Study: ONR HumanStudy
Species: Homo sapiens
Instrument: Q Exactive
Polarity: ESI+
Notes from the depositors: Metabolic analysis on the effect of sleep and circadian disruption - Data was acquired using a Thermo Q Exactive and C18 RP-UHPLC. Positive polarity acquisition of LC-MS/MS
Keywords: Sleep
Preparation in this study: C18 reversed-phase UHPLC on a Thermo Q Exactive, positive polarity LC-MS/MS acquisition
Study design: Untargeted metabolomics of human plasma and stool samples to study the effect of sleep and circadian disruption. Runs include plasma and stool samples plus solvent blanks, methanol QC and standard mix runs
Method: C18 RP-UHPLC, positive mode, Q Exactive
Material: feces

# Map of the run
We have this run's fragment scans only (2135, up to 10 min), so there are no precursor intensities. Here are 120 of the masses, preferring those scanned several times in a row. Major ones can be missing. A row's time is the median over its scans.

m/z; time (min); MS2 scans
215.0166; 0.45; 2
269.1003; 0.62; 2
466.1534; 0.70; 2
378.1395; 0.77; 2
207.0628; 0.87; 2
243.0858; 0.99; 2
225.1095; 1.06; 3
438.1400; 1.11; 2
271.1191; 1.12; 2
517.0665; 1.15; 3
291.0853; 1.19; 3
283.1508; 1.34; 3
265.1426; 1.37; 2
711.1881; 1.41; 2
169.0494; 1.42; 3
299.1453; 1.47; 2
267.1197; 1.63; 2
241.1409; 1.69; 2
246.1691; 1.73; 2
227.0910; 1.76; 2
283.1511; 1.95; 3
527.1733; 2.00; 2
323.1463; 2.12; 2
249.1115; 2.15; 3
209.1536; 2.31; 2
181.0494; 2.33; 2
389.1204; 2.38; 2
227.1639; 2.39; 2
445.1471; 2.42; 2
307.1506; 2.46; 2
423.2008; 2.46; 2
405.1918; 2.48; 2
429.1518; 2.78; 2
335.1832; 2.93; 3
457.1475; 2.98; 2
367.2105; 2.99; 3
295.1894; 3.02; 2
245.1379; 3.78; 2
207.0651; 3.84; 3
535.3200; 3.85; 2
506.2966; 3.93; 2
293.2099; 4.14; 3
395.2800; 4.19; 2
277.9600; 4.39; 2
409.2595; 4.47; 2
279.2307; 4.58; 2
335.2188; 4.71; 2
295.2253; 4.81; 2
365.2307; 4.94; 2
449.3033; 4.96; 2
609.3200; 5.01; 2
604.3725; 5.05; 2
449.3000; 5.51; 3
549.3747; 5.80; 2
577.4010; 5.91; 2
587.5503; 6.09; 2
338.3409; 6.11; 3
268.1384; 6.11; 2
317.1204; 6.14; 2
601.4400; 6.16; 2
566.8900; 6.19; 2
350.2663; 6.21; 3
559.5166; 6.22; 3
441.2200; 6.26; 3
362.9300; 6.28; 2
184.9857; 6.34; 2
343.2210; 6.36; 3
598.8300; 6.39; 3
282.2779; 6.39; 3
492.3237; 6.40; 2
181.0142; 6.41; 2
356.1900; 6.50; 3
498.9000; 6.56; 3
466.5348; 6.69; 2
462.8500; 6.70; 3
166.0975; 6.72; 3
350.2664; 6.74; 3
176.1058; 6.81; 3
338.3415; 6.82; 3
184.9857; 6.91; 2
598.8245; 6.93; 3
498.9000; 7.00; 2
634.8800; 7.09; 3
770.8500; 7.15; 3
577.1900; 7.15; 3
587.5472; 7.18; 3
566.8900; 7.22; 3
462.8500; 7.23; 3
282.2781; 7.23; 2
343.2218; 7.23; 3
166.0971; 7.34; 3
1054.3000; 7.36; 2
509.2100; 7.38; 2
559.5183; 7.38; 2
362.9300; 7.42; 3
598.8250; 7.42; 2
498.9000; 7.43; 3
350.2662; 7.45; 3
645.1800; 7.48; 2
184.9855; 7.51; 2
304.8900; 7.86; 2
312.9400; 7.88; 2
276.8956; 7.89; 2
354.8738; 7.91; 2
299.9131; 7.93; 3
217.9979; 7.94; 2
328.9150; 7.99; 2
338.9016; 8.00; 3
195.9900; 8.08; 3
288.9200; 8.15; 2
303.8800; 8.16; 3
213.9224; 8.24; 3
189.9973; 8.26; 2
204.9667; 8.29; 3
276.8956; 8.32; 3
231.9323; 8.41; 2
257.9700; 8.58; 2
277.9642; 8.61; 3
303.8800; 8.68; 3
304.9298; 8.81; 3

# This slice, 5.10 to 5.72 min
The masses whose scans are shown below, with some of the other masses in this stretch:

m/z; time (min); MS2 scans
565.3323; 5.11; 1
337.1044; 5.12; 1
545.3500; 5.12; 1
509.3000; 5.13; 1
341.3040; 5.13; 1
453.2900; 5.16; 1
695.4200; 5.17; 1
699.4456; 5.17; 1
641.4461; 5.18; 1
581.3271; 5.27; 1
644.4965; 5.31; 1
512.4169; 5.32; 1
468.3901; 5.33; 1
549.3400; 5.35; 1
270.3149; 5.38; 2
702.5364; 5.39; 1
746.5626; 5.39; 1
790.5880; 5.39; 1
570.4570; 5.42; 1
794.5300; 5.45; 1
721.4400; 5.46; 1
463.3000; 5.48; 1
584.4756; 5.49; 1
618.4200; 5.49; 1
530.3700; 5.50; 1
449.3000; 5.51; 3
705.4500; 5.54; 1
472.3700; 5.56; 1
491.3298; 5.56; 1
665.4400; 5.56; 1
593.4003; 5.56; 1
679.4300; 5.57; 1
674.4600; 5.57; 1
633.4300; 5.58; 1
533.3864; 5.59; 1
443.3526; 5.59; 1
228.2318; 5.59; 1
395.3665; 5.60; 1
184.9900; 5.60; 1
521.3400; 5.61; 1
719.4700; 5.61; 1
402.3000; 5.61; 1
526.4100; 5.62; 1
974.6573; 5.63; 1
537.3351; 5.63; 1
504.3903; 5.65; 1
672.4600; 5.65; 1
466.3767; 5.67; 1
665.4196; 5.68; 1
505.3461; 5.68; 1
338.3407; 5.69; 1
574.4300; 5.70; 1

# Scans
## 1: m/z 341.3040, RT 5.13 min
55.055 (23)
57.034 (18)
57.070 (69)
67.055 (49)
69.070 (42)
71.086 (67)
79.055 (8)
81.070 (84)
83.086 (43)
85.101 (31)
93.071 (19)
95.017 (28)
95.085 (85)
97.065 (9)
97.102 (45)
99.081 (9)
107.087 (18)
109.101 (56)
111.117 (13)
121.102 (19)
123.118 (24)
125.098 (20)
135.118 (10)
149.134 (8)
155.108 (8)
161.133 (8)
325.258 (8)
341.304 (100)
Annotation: Probably MG 18:0, C21H42O4, as [M+H-H2O]+.
Peak assignments: m/z 341.304 C21H41O3+ (precursor); m/z 161.133 C12H17+; m/z 155.108 C9H15O2+; m/z 149.134 C11H17+; m/z 135.118 C10H15+; m/z 123.118 C9H15+; m/z 121.102 C9H13+; m/z 111.117 C8H15+; m/z 109.101 C8H13+; m/z 107.087 C8H11+; m/z 99.081 C6H11O+; m/z 97.102 C7H13+; m/z 97.065 C6H9O+; m/z 95.085 C7H11+; m/z 93.071 C7H9+; m/z 85.101 C6H13+; m/z 83.086 C6H11+; m/z 81.070 C6H9+; m/z 79.055 C6H7+; m/z 71.086 C5H11+; m/z 69.070 C5H9+; m/z 67.055 C5H7+; m/z 57.070 C4H9+; m/z 57.034 C3H5O+; m/z 55.055 C4H7+

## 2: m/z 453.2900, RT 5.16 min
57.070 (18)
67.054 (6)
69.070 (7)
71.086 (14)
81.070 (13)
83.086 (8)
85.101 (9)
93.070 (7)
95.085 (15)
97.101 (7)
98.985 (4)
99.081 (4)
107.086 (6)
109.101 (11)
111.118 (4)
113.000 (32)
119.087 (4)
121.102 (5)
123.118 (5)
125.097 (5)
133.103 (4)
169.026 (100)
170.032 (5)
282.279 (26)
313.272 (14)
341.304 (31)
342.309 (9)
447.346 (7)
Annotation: Fragments with one fitting formula: 121.102 C9H13+, 109.101 C8H13+, 107.086 C8H11+, 97.101 C7H13+, 95.085 C7H11+, 93.070 C7H9+, 85.101 C6H13+, 83.086 C6H11+, 81.070 C6H9+, 71.086 C5H11+, 69.070 C5H9+, 67.054 C5H7+, 57.070 C4H9+. No formula scored well. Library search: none.

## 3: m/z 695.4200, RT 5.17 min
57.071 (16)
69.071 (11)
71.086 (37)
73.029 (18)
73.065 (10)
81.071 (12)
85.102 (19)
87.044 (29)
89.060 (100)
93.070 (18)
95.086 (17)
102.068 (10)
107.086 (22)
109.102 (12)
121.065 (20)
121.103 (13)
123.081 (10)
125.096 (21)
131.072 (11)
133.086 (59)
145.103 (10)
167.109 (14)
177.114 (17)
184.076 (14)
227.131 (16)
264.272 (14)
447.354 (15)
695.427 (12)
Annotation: Fragments with one fitting formula: 123.081 C8H11O+, 109.102 C8H13+, 107.086 C8H11+, 95.086 C7H11+, 93.070 C7H9+, 89.060 C4H9O2+, 87.044 C4H7O2+, 85.102 C6H13+, 81.071 C6H9+, 73.029 C3H5O2+, 71.086 C5H11+, 69.071 C5H9+, 57.071 C4H9+. Often a marker: 89.060 (polyethylene glycol unit); isomers are possible. No formula scored well. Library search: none.

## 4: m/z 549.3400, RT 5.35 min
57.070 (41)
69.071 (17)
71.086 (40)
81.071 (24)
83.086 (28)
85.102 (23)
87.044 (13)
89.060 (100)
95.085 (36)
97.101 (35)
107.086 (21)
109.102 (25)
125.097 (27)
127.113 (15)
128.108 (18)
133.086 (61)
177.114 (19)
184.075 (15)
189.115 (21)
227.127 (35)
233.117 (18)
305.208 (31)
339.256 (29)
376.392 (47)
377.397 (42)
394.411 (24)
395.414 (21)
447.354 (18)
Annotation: Fragments with one fitting formula: 127.113 C8H15O+, 109.102 C8H13+, 107.086 C8H11+, 97.101 C7H13+, 95.085 C7H11+, 89.060 C4H9O2+, 87.044 C4H7O2+, 85.102 C6H13+, 83.086 C6H11+, 81.071 C6H9+, 71.086 C5H11+, 69.071 C5H9+, 57.070 C4H9+. Often a marker: 89.060 (polyethylene glycol unit); isomers are possible. No formula scored well. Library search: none.

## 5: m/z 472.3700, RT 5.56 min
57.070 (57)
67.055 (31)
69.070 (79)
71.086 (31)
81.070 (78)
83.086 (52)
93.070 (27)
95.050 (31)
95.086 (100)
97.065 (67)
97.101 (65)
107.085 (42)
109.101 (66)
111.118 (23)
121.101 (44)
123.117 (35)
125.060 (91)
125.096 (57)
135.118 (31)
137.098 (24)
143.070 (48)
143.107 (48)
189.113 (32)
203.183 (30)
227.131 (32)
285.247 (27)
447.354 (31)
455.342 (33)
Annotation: Precursor loses NH3 to 455.342. Tentative formulas, best first: C25H50N3O5+ 0.56. Under C25H50N3O5+: peaks explained: 189.113 C9H17O4+, 143.107 C8H15O2+, 143.070 C7H11O3+, 125.096 C8H13O+, 125.060 C7H9O2+, 123.117 C9H15+, 121.101 C9H13+, 111.118 C8H15+, 109.101 C8H13+, 107.085 C8H11+, 97.101 C7H13+, 97.065 C6H9O+, 95.086 C7H11+, 95.050 C6H7O+, 93.070 C7H9+, 83.086 C6H11+, 81.070 C6H9+, 71.086 C5H11+, 69.070 C5H9+, 67.055 C5H7+, 57.070 C4H9+. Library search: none.

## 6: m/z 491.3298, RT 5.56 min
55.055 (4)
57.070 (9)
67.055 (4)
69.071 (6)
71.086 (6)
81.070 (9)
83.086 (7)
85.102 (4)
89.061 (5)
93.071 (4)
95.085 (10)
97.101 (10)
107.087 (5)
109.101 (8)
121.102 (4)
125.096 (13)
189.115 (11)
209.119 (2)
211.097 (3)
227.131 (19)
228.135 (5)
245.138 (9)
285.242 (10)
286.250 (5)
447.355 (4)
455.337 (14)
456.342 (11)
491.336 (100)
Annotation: Likely formula C27H48O6 ([M+Na]+, ion C27H48NaO6+). Another ion of the same compound would help confirm this.
Peak assignments: m/z 491.336 C27H48NaO6+ (precursor); m/z 285.242 C17H33O3+; m/z 245.138 C12H21O5+; m/z 211.097 C11H15O4+; m/z 125.096 C8H13O+; m/z 121.102 C9H13+; m/z 109.101 C8H13+; m/z 107.087 C8H11+; m/z 97.101 C7H13+; m/z 95.085 C7H11+; m/z 93.071 C7H9+; m/z 85.102 C6H13+; m/z 83.086 C6H11+; m/z 81.070 C6H9+; m/z 71.086 C5H11+; m/z 69.071 C5H9+; m/z 67.055 C5H7+; m/z 57.070 C4H9+; m/z 55.055 C4H7+

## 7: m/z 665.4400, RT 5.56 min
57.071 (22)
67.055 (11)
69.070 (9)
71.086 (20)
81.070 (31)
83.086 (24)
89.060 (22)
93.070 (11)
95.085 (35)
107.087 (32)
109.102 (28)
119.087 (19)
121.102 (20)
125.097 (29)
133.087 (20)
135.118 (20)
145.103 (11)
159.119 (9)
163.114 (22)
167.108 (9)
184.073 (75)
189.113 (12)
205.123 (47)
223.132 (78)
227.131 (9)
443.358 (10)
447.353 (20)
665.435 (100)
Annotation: Fragments with one fitting formula: 125.097 C8H13O+, 121.102 C9H13+, 119.087 C9H11+, 109.102 C8H13+, 107.087 C8H11+, 95.085 C7H11+, 93.070 C7H9+, 89.060 C4H9O2+, 83.086 C6H11+, 81.070 C6H9+, 71.086 C5H11+, 69.070 C5H9+, 67.055 C5H7+, 57.071 C4H9+. Often a marker: 89.060 (polyethylene glycol unit); isomers are possible. No formula scored well. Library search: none.

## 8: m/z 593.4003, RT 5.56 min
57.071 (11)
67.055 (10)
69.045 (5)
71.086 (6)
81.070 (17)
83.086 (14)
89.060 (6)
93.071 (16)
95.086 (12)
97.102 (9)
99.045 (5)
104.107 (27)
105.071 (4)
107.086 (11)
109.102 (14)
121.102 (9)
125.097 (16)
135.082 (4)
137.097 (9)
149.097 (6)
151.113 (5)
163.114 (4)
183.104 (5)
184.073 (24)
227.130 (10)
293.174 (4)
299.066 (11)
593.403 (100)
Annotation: Fragments with one fitting formula: 151.113 C10H15O+, 149.097 C10H13O+, 137.097 C9H13O+, 121.102 C9H13+, 109.102 C8H13+, 107.086 C8H11+, 105.071 C8H9+, 104.107 C5H14NO+, 97.102 C7H13+, 95.086 C7H11+, 93.071 C7H9+, 89.060 C4H9O2+, 83.086 C6H11+, 81.070 C6H9+, 71.086 C5H11+, 69.045 C3H5N2+, 67.055 C5H7+, 57.071 C4H9+. Often a marker: 104.107 (choline), 89.060 (polyethylene glycol unit); isomers are possible. No formula scored well. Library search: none.

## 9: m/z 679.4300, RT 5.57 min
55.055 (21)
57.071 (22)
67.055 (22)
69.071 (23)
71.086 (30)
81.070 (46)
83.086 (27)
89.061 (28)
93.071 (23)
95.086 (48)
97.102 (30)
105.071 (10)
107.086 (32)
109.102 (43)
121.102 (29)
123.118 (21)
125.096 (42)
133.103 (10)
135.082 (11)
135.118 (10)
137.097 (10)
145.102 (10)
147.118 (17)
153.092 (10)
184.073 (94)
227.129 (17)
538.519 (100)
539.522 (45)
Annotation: Fragments with one fitting formula: 153.092 C9H13O2+, 145.102 C11H13+, 137.097 C9H13O+, 135.118 C10H15+, 135.082 C9H11O+, 123.118 C9H15+, 121.102 C9H13+, 109.102 C8H13+, 107.086 C8H11+, 105.071 C8H9+, 97.102 C7H13+, 95.086 C7H11+, 93.071 C7H9+, 89.061 C4H9O2+, 83.086 C6H11+, 81.070 C6H9+, 71.086 C5H11+, 69.071 C5H9+, 67.055 C5H7+, 57.071 C4H9+, 55.055 C4H7+. Often a marker: 89.061 (polyethylene glycol unit); isomers are possible. No formula scored well. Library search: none.

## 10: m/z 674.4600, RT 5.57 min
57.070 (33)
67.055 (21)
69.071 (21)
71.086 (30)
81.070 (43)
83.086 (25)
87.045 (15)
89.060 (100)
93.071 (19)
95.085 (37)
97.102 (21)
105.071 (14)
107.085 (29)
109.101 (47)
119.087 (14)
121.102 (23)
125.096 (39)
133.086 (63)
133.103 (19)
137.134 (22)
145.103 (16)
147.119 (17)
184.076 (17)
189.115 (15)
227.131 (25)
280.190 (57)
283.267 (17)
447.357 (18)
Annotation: Fragments with one fitting formula: 121.102 C9H13+, 109.101 C8H13+, 107.085 C8H11+, 105.071 C8H9+, 97.102 C7H13+, 95.085 C7H11+, 93.071 C7H9+, 89.060 C4H9O2+, 87.045 C4H7O2+, 83.086 C6H11+, 81.070 C6H9+, 71.086 C5H11+, 69.071 C5H9+, 67.055 C5H7+, 57.070 C4H9+. Often a marker: 89.060 (polyethylene glycol unit); isomers are possible. Tentative formulas, best first: C39H64NO8+ 0.20. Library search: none.

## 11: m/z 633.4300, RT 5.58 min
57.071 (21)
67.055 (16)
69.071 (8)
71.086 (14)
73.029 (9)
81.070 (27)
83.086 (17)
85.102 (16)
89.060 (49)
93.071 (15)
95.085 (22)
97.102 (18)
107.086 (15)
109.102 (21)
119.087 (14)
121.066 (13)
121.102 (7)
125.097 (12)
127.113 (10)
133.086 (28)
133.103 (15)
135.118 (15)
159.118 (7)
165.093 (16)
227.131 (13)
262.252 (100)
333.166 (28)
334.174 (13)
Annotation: Fragments with one fitting formula: 127.113 C8H15O+, 125.097 C8H13O+, 121.102 C9H13+, 121.066 C8H9O+, 109.102 C8H13+, 107.086 C8H11+, 97.102 C7H13+, 95.085 C7H11+, 93.071 C7H9+, 89.060 C4H9O2+, 85.102 C6H13+, 83.086 C6H11+, 81.070 C6H9+, 73.029 C3H5O2+, 71.086 C5H11+, 69.071 C5H9+, 67.055 C5H7+, 57.071 C4H9+. Often a marker: 89.060 (polyethylene glycol unit); isomers are possible. No formula scored well. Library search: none.

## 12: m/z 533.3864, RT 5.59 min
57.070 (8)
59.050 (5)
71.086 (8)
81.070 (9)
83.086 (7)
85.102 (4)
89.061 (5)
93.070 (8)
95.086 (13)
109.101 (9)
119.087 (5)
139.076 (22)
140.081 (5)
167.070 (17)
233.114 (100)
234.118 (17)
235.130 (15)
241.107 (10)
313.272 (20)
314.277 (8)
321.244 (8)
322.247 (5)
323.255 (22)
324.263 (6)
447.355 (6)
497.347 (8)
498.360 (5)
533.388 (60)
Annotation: Fragments with one fitting formula: 109.101 C8H13+, 95.086 C7H11+, 93.070 C7H9+, 89.061 C4H9O2+, 83.086 C6H11+, 81.070 C6H9+, 71.086 C5H11+, 57.070 C4H9+. No formula scored well. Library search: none.

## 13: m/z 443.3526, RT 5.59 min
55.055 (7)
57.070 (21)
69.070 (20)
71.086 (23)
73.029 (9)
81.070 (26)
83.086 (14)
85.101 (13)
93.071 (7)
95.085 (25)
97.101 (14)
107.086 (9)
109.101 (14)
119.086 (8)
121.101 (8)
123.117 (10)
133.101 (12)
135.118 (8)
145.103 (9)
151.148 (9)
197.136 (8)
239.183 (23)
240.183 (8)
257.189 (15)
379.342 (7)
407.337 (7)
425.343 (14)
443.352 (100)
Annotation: Likely formula C29H46O3 ([M+H]+, ion C29H47O3+). A better scan would help confirm this.
Peak assignments: m/z 443.352 C29H47O3+ (precursor); m/z 425.343 C29H45O2+; m/z 257.189 C18H25O+; m/z 151.148 C11H19+; m/z 133.101 C10H13+; m/z 123.117 C9H15+; m/z 121.101 C9H13+; m/z 119.086 C9H11+; m/z 109.101 C8H13+; m/z 107.086 C8H11+; m/z 97.101 C7H13+; m/z 95.085 C7H11+; m/z 93.071 C7H9+; m/z 85.101 C6H13+; m/z 83.086 C6H11+; m/z 81.070 C6H9+; m/z 73.029 C3H5O2+; m/z 71.086 C5H11+; m/z 69.070 C5H9+; m/z 57.070 C4H9+; m/z 55.055 C4H7+
Possible structures for C29H46O3 [M+H]+ (probability): C=C(C)C1CCC2(C)CCC3(C)C(CCC4C5(C)C(O)OC(=O)C(C)(C)C5CCC43C)C12 8%; CC1(C)CCC23CCC4C5(C)CCC6C(C)(C)C(O)CCC6(C)C5CCC4(OC2=O)C3C1 3%; other 89%

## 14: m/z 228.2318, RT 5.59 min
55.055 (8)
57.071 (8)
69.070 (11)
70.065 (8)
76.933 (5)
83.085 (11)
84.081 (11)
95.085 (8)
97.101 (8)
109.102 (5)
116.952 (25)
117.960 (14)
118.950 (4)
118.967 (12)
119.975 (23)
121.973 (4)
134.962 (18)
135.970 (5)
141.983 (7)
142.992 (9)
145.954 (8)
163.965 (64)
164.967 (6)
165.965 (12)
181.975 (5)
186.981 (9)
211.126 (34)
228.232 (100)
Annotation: Likely formula C14H29NO ([M+H]+, ion C14H30NO+). Some main peaks are unassigned, so the spectrum may be mixed.

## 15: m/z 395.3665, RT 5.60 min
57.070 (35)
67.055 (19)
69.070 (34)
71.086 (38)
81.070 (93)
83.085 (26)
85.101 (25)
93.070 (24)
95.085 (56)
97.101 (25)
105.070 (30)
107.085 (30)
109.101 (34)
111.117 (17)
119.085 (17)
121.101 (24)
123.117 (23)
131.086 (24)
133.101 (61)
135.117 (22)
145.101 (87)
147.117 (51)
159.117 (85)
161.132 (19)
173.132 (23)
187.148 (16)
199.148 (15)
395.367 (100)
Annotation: Likely formula C29H50O2 ([M+H-2H2O]+, ion C29H47+).
Peak assignments: m/z 395.367 C29H47+ (precursor); m/z 199.148 C15H19+; m/z 187.148 C14H19+; m/z 173.132 C13H17+; m/z 161.132 C12H17+; m/z 159.117 C12H15+; m/z 147.117 C11H15+; m/z 145.101 C11H13+; m/z 135.117 C10H15+; m/z 133.101 C10H13+; m/z 131.086 C10H11+; m/z 123.117 C9H15+; m/z 121.101 C9H13+; m/z 119.085 C9H11+; m/z 111.117 C8H15+; m/z 109.101 C8H13+; m/z 107.085 C8H11+; m/z 105.070 C8H9+; m/z 97.101 C7H13+; m/z 95.085 C7H11+; m/z 93.070 C7H9+; m/z 85.101 C6H13+; m/z 83.085 C6H11+; m/z 81.070 C6H9+; m/z 71.086 C5H11+; m/z 69.070 C5H9+; m/z 67.055 C5H7+; m/z 57.070 C4H9+

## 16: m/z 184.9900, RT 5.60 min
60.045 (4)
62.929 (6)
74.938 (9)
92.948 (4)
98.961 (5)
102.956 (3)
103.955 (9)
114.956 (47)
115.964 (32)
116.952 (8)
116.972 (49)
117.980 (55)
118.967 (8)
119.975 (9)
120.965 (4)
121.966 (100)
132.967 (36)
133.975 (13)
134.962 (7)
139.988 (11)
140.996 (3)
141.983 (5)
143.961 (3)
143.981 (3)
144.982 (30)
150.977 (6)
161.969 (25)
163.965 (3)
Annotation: Likely inorganic or metal-containing ion.

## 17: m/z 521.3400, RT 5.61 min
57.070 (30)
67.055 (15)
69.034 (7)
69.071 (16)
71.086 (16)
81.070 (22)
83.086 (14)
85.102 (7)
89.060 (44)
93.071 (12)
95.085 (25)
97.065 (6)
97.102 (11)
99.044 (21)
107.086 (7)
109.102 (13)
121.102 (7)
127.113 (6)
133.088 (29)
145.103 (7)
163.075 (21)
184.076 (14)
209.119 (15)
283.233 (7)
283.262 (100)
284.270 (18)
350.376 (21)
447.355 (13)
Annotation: Tentative composition C28H50NaO7+. A better scan would help confirm this.
Peak assignments: m/z 283.262 C18H35O2+; m/z 163.075 C10H11O2+; m/z 121.102 C9H13+; m/z 109.102 C8H13+; m/z 107.086 C8H11+; m/z 99.044 C5H7O2+; m/z 97.102 C7H13+; m/z 97.065 C6H9O+; m/z 95.085 C7H11+; m/z 93.071 C7H9+; m/z 85.102 C6H13+; m/z 83.086 C6H11+; m/z 81.070 C6H9+; m/z 71.086 C5H11+; m/z 69.071 C5H9+; m/z 69.034 C4H5O+; m/z 67.055 C5H7+; m/z 57.070 C4H9+

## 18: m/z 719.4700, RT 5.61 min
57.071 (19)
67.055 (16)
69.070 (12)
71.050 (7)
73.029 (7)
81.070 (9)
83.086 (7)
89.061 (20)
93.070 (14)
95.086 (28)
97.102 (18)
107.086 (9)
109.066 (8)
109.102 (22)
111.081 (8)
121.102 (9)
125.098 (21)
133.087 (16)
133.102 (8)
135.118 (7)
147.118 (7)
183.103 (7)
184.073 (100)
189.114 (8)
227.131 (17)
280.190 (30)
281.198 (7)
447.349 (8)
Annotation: Fragments with one fitting formula: 135.118 C10H15+, 121.102 C9H13+, 111.081 C7H11O+, 109.102 C8H13+, 109.066 C7H9O+, 107.086 C8H11+, 97.102 C7H13+, 95.086 C7H11+, 93.070 C7H9+, 89.061 C4H9O2+, 83.086 C6H11+, 81.070 C6H9+, 73.029 C3H5O2+, 71.050 C4H7O+, 69.070 C5H9+, 67.055 C5H7+, 57.071 C4H9+. Often a marker: 89.061 (polyethylene glycol unit); isomers are possible. No formula scored well. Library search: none.

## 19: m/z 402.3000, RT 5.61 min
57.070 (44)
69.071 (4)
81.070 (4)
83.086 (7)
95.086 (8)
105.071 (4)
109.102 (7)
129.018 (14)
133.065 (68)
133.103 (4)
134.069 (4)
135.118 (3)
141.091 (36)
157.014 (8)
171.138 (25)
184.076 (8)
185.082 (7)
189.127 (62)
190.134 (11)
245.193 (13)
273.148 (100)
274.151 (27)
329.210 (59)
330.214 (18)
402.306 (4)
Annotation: Tentative composition C23H41NNaO3+. Another ion of the same compound would help confirm this.
Peak assignments: m/z 329.210 C19H30NaO3+; m/z 273.148 C15H22NaO3+; m/z 189.127 C13H17O+; m/z 171.138 C10H19O2+; m/z 141.091 C8H13O2+; m/z 133.065 C9H9O+; m/z 109.102 C8H13+; m/z 95.086 C7H11+; m/z 83.086 C6H11+; m/z 81.070 C6H9+; m/z 57.070 C4H9+

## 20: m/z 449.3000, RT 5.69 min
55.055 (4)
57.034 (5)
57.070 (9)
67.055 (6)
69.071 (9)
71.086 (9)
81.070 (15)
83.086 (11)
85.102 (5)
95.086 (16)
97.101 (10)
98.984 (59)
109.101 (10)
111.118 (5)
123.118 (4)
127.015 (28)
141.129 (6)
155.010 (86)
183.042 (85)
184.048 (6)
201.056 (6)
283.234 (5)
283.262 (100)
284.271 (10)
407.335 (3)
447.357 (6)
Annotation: A weak lead: LPA O-20:2, C23H45O6P, [M+H]+.
Peak assignments: m/z 283.262 C18H35O2+; m/z 183.042 C5H12O5P+; m/z 155.010 C3H8O5P+; m/z 127.015 C2H8O4P+; m/z 111.118 C8H15+; m/z 109.101 C8H13+; m/z 98.984 H4O4P+; m/z 97.101 C7H13+; m/z 95.086 C7H11+; m/z 85.102 C6H13+; m/z 83.086 C6H11+; m/z 81.070 C6H9+; m/z 71.086 C5H11+; m/z 69.071 C5H9+; m/z 67.055 C5H7+; m/z 57.070 C4H9+; m/z 57.034 C3H5O+; m/z 55.055 C4H7+

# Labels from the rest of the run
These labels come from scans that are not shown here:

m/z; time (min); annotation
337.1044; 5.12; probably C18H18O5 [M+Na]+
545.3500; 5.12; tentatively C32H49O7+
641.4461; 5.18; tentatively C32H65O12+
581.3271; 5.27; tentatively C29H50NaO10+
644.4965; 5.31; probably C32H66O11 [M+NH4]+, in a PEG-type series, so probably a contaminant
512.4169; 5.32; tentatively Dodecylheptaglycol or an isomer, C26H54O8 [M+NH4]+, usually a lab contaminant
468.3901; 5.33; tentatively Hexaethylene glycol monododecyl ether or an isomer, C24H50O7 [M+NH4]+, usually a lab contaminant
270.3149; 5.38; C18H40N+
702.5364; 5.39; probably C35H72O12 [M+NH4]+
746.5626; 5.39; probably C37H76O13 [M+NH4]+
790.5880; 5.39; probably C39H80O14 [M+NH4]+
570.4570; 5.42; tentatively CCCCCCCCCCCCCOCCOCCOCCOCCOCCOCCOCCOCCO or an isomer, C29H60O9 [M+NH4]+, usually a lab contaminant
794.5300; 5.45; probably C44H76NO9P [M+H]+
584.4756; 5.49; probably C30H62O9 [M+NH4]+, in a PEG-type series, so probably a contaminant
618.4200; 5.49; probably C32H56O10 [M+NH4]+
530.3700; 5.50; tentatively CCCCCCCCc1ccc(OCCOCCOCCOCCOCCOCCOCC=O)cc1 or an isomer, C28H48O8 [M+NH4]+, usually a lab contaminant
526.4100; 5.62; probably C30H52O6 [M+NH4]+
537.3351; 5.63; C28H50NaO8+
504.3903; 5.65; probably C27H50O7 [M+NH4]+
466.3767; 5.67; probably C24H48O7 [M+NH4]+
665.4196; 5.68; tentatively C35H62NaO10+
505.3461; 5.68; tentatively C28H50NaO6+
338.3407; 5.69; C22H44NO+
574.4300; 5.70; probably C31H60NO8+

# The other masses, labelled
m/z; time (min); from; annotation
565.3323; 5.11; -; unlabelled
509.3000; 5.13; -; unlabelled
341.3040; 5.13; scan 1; likely MG 18:0, C21H42O4 [M+H-H2O]+
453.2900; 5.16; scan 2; unlabelled
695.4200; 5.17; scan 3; unlabelled
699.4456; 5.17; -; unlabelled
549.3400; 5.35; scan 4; unlabelled
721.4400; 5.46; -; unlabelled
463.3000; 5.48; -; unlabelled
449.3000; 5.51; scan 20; tentatively LPA O-20:2, C23H45O6P [M+H]+
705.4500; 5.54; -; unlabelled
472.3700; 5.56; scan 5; unlabelled
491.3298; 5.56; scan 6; probably C27H48O6 [M+Na]+
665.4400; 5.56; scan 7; unlabelled
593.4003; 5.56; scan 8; unlabelled
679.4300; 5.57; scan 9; unlabelled
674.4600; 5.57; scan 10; unlabelled
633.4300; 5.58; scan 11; unlabelled
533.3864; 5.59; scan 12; unlabelled
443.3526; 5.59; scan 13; probably C29H46O3 [M+H]+
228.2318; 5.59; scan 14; probably C14H29NO [M+H]+ (the spectrum may be mixed)
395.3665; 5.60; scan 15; probably C29H50O2 [M+H-2H2O]+
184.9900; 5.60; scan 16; probably an inorganic or metal-containing ion
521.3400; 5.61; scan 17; tentatively C28H50NaO7+
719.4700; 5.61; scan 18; unlabelled
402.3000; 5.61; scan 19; tentatively C23H41NNaO3+
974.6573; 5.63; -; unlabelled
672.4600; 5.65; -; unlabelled